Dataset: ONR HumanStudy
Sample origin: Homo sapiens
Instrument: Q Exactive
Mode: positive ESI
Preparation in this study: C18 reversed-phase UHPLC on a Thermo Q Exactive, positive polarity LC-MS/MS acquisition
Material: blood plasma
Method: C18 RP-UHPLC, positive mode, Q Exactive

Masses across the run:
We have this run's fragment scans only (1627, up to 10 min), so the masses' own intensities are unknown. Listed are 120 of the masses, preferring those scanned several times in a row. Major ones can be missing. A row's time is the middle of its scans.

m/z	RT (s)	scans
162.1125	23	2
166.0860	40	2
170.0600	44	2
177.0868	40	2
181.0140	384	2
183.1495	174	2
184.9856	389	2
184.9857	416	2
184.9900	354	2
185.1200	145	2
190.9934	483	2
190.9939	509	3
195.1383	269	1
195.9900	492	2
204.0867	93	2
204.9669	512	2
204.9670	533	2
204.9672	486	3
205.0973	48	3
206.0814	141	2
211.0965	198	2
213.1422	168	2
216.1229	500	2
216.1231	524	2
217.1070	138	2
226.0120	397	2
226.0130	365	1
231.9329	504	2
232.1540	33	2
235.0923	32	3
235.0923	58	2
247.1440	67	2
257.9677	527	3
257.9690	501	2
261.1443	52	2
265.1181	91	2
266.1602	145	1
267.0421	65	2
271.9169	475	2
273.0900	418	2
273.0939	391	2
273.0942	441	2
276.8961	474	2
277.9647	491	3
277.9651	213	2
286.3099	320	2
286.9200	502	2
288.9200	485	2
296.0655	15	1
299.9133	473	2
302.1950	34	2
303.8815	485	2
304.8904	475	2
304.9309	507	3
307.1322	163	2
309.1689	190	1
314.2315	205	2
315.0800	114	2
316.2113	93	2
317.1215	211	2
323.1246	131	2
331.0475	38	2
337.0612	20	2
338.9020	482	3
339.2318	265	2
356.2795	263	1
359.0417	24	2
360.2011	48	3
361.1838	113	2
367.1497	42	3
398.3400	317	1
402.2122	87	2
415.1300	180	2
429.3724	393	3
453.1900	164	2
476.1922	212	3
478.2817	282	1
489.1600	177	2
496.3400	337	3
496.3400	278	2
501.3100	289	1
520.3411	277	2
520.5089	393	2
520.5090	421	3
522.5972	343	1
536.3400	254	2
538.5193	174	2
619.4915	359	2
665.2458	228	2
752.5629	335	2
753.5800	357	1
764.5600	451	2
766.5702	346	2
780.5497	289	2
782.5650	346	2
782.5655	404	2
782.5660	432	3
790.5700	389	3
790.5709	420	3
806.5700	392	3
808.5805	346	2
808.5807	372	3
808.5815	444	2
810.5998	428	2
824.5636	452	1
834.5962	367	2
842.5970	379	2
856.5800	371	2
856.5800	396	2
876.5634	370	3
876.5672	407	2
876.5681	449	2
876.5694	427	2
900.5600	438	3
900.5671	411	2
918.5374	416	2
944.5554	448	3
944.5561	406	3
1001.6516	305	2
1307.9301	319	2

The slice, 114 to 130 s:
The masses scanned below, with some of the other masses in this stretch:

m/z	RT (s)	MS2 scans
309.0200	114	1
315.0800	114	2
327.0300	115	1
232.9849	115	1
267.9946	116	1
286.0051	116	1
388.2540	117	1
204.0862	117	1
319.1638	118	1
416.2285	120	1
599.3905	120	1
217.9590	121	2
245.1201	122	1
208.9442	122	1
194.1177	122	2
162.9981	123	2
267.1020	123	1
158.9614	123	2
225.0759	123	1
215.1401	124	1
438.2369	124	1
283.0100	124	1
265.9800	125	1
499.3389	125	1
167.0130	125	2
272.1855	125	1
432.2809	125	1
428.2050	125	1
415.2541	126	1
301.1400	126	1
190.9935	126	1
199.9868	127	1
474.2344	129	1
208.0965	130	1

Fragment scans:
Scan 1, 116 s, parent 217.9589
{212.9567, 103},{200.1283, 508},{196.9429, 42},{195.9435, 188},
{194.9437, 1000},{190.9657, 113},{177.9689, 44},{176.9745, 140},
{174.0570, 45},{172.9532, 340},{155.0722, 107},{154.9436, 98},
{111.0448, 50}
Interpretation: Likely inorganic or metal-containing ion.

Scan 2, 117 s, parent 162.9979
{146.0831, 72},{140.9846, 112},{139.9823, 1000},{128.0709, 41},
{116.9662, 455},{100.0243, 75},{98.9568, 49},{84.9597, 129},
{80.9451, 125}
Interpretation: Likely inorganic or metal-containing ion.

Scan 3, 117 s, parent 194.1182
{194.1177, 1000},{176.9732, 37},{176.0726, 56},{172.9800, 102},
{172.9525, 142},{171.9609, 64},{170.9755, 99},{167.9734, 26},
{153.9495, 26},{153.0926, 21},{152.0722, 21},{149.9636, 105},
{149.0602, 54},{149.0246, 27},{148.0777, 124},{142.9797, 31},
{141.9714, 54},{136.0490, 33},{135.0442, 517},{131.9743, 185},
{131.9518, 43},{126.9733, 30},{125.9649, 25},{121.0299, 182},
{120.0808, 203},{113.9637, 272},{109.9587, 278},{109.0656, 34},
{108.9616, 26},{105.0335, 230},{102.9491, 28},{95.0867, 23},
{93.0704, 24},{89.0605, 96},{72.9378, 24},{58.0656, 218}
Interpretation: Tentative composition C11H16NO2+.

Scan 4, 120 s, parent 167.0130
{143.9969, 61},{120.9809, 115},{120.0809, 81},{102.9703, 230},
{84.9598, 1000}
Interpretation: Likely inorganic or metal-containing ion.

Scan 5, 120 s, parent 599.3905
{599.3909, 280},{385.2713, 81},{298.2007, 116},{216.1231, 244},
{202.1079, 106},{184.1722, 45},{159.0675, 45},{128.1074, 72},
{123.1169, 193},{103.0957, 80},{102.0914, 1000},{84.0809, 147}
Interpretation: Candidate ion formulas, none certain: C31H55N2O9+, score 0.10. Low-mass fragments fit 128.1074 C7H14NO+, 123.1169 C9H15+, 84.0809 C5H10N+.

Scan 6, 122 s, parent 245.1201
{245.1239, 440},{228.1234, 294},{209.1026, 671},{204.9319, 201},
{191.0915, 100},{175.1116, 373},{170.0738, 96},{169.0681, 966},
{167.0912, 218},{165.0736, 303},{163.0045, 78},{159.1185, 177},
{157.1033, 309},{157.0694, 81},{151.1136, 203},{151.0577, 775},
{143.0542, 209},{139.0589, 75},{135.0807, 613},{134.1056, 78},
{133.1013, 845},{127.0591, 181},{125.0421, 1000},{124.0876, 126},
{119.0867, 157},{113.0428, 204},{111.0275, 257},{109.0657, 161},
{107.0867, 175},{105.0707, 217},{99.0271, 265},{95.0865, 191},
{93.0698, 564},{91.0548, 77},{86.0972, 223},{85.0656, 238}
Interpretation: Low-mass fragments fit 93.0698 C7H9+, 85.0656 C5H9O+.

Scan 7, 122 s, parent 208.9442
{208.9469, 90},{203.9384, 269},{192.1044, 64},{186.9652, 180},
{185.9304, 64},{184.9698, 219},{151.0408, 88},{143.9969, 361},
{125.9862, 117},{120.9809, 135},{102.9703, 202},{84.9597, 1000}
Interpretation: Likely inorganic or metal-containing ion.

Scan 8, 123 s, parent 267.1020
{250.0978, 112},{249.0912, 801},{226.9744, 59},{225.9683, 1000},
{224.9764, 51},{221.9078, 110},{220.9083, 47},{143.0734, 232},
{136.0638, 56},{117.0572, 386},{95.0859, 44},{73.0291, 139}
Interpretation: Precursor loses H2O to 249.0912. Low-mass fragments fit 73.0291 C3H5O2+.

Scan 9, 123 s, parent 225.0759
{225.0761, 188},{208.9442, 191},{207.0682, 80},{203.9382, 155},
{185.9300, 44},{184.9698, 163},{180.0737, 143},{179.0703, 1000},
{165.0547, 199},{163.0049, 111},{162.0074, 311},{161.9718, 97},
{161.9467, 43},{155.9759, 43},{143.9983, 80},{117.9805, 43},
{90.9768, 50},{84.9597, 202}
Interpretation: Ion C11H13O5+, likely [M+H]+ of C11H12O5; structure open.

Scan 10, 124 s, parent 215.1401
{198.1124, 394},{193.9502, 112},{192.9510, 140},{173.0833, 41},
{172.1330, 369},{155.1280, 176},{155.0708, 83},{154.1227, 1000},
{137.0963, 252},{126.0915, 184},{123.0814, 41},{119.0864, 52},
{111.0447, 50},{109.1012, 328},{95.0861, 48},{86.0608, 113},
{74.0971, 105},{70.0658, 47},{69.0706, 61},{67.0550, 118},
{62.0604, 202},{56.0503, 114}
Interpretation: Likely Dethiobiotin, CC1NC(=O)NC1CCCCCC(=O)O (C10H18N2O3, [M+H]+).
Peak formulas, by exact mass: 198.1124: C10H16NO3+ (loss of NH3); 172.1330: C9H18NO2+ (loss of HNCO); 155.0708: C8H11O3+ (loss of C2H8N2); 154.1227: C9H16NO+ (loss of CH3NO2); 137.0963: C9H13O+ (loss of CH6N2O2); 126.0915: C7H12NO+ (loss of C3H7NO2); 119.0864: C9H11+; 111.0447: C6H7O2+; 109.1012: C8H13+; 95.0861: C7H11+; 86.0608: C4H8NO+; 74.0971: C4H12N+; 70.0658: C4H8N+; 69.0706: C5H9+; 67.0550: C5H7+; 62.0604: C2H8NO+; 56.0503: C3H6N+
Ranked candidates for C10H18N2O3 [M+H]+: Dethiobiotin, CC1NC(=O)NC1CCCCCC(=O)O: 0.72; not listed: 0.28

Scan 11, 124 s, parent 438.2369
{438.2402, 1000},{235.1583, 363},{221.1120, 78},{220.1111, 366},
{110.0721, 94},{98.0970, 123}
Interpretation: Precursor loses C8H13NO5 to 235.1583. Low-mass fragments fit 98.0970 C6H12N+.

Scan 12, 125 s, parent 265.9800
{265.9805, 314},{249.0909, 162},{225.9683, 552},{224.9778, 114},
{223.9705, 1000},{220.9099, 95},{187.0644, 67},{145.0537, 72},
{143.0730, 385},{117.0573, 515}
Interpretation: Tentative composition C11H9BrNO2+.
Peak formulas, by exact mass: 265.9805: precursor; 224.9778: C9H8BrNO+•; 223.9705: C9H7BrNO+ (loss of C2H2O); 143.0730: C10H9N+•; 117.0573: C8H7N+•

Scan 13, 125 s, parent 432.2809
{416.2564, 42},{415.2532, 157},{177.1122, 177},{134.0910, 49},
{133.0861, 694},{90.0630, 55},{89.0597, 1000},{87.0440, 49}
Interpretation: Likely Nonaethylene glycol, OCCOCCOCCOCCOCCOCCOCCOCCOCCO (C18H38O10, [M+NH4]+). Likely class: Organooxygen compounds.
Peak formulas, by exact mass: 415.2532: C18H39O10+ (loss of NH3); 177.1122: C8H17O4+; 133.0861: C6H13O3+; 89.0597: C4H9O2+; 87.0440: C4H7O2+
Ranked candidates for C18H38O10 [M+NH4]+: Nonaethylene glycol, OCCOCCOCCOCCOCCOCCOCCOCCOCCO: 0.88; not listed: 0.12

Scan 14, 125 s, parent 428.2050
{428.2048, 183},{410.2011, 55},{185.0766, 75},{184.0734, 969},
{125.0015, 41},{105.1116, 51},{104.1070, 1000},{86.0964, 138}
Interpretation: Probably LPC 9:1;O2, C17H34NO9P, as [M+H]+.
Peak formulas, by exact mass: 428.2048: precursor; 184.0734: C5H15NO4P+; 104.1070: C5H14NO+; 86.0964: C5H12N+

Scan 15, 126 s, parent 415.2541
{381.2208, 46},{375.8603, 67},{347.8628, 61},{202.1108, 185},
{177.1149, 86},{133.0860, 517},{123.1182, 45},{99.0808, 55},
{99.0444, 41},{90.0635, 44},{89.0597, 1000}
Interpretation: Elutes with scan 13, and together they fit one molecule, C18H38O10, as [M+NH4]+ there and [M+H]+ here. Likely Nonaethylene glycol, OCCOCCOCCOCCOCCOCCOCCOCCOCCO (C18H38O10, [M+H]+). Likely class: Organooxygen compounds.
Peak formulas, by exact mass: 133.0860: C6H13O3+; 99.0808: C6H11O+; 99.0444: C5H7O2+; 89.0597: C4H9O2+
Ranked candidates for C18H38O10 [M+H]+: Nonaethylene glycol, OCCOCCOCCOCCOCCOCCOCCOCCOCCO: 0.88; not listed: 0.12

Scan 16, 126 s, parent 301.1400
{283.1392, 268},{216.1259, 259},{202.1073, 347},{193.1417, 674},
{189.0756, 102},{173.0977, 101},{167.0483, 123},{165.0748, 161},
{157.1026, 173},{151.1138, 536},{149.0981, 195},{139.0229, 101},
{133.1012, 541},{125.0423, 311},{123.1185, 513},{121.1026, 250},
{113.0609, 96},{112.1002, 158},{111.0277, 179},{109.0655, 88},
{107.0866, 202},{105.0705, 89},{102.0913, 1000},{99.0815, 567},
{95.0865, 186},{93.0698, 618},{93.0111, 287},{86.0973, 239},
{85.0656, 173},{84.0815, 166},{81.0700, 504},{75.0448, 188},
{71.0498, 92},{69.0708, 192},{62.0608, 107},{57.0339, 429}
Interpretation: Tentative composition C13H21N2O6+. The call may need more than this one scan.
Peak formulas, by exact mass: 202.1073: C9H16NO4+ (loss of C4H5NO2); 189.0756: C8H13O5+; 167.0483: C12H7O+; 165.0748: C6H13O5+; 139.0229: C3H7O6+; 133.1012: C10H13+; 109.0655: C7H9O+; 105.0705: C8H9+; 102.0913: C5H12NO+; 95.0865: C7H11+; 93.0698: C7H9+; 86.0973: C5H12N+; 85.0656: C5H9O+; 84.0815: C5H10N+; 81.0700: C6H9+; 75.0448: C3H7O2+; 71.0498: C4H7O+; 69.0708: C5H9+; 62.0608: C2H8NO+; 57.0339: C3H5O+

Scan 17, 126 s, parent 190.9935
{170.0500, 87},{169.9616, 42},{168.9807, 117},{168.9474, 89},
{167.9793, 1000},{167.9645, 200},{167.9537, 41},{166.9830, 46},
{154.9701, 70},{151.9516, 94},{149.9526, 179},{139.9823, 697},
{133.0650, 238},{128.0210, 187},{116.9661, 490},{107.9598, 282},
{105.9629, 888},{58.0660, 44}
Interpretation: Likely inorganic or metal-containing ion.

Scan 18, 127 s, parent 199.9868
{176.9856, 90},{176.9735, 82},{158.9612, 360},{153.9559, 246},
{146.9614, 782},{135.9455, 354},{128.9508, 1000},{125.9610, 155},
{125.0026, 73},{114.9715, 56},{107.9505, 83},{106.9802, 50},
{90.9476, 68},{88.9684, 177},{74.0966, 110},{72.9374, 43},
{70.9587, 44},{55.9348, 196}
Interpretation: Likely inorganic or metal-containing ion.

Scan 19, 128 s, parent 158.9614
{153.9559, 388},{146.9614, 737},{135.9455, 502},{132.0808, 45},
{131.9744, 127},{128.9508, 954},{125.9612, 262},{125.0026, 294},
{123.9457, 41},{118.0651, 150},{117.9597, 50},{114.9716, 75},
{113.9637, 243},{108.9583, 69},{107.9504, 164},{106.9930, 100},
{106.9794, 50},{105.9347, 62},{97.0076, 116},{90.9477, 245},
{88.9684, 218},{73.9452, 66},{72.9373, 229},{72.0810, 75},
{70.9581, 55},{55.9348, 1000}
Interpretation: Likely salt cluster ion.

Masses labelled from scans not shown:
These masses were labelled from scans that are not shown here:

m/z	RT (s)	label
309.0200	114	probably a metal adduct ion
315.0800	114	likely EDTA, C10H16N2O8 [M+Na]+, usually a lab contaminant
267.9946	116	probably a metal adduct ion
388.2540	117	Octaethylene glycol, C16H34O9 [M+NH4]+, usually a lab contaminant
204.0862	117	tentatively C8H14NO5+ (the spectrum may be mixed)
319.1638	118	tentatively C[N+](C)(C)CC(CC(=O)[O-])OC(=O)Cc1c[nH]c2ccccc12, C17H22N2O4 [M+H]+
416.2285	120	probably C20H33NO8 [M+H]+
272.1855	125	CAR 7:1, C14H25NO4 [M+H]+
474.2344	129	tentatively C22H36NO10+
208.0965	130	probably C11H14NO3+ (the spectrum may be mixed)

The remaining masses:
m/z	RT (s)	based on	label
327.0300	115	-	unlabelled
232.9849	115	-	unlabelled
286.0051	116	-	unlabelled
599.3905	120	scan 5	unlabelled
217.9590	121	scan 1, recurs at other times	probably an inorganic or metal-containing ion (perhaps background, or a peak's tail)
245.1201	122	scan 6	unlabelled
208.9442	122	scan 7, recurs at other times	probably an inorganic or metal-containing ion (perhaps background, or a peak's tail)
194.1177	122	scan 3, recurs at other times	tentatively C11H16NO2+ (perhaps background, or a peak's tail)
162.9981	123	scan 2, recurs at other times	probably an inorganic or metal-containing ion (perhaps background, or a peak's tail)
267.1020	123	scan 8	unlabelled
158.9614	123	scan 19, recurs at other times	probably a salt cluster ion (perhaps background, or a peak's tail)
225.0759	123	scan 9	probably C11H12O5 [M+H]+
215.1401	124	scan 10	likely Dethiobiotin, C10H18N2O3 [M+H]+
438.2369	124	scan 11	unlabelled
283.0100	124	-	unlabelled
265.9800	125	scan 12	tentatively C11H9BrNO2+
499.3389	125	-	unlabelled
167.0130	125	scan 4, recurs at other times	probably an inorganic or metal-containing ion (perhaps background, or a peak's tail)
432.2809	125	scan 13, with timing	probably [M+NH4]+ of the molecule that gives 415.2541 (likely Nonaethylene glycol), usually a lab contaminant
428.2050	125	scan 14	likely LPC 9:1;O2, C17H34NO9P [M+H]+
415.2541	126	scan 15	likely Nonaethylene glycol, C18H38O10 [M+H]+, usually a lab contaminant
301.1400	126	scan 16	tentatively C13H21N2O6+
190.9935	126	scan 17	probably an inorganic or metal-containing ion
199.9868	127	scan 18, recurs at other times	probably an inorganic or metal-containing ion (perhaps background, or a peak's tail)

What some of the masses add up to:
- At 126 s, 2 masses probably come from one molecule, likely Nonaethylene glycol (C18H38O10), usually a lab contaminant: 415.2541 [M+H]+ and 432.2809 [M+NH4]+.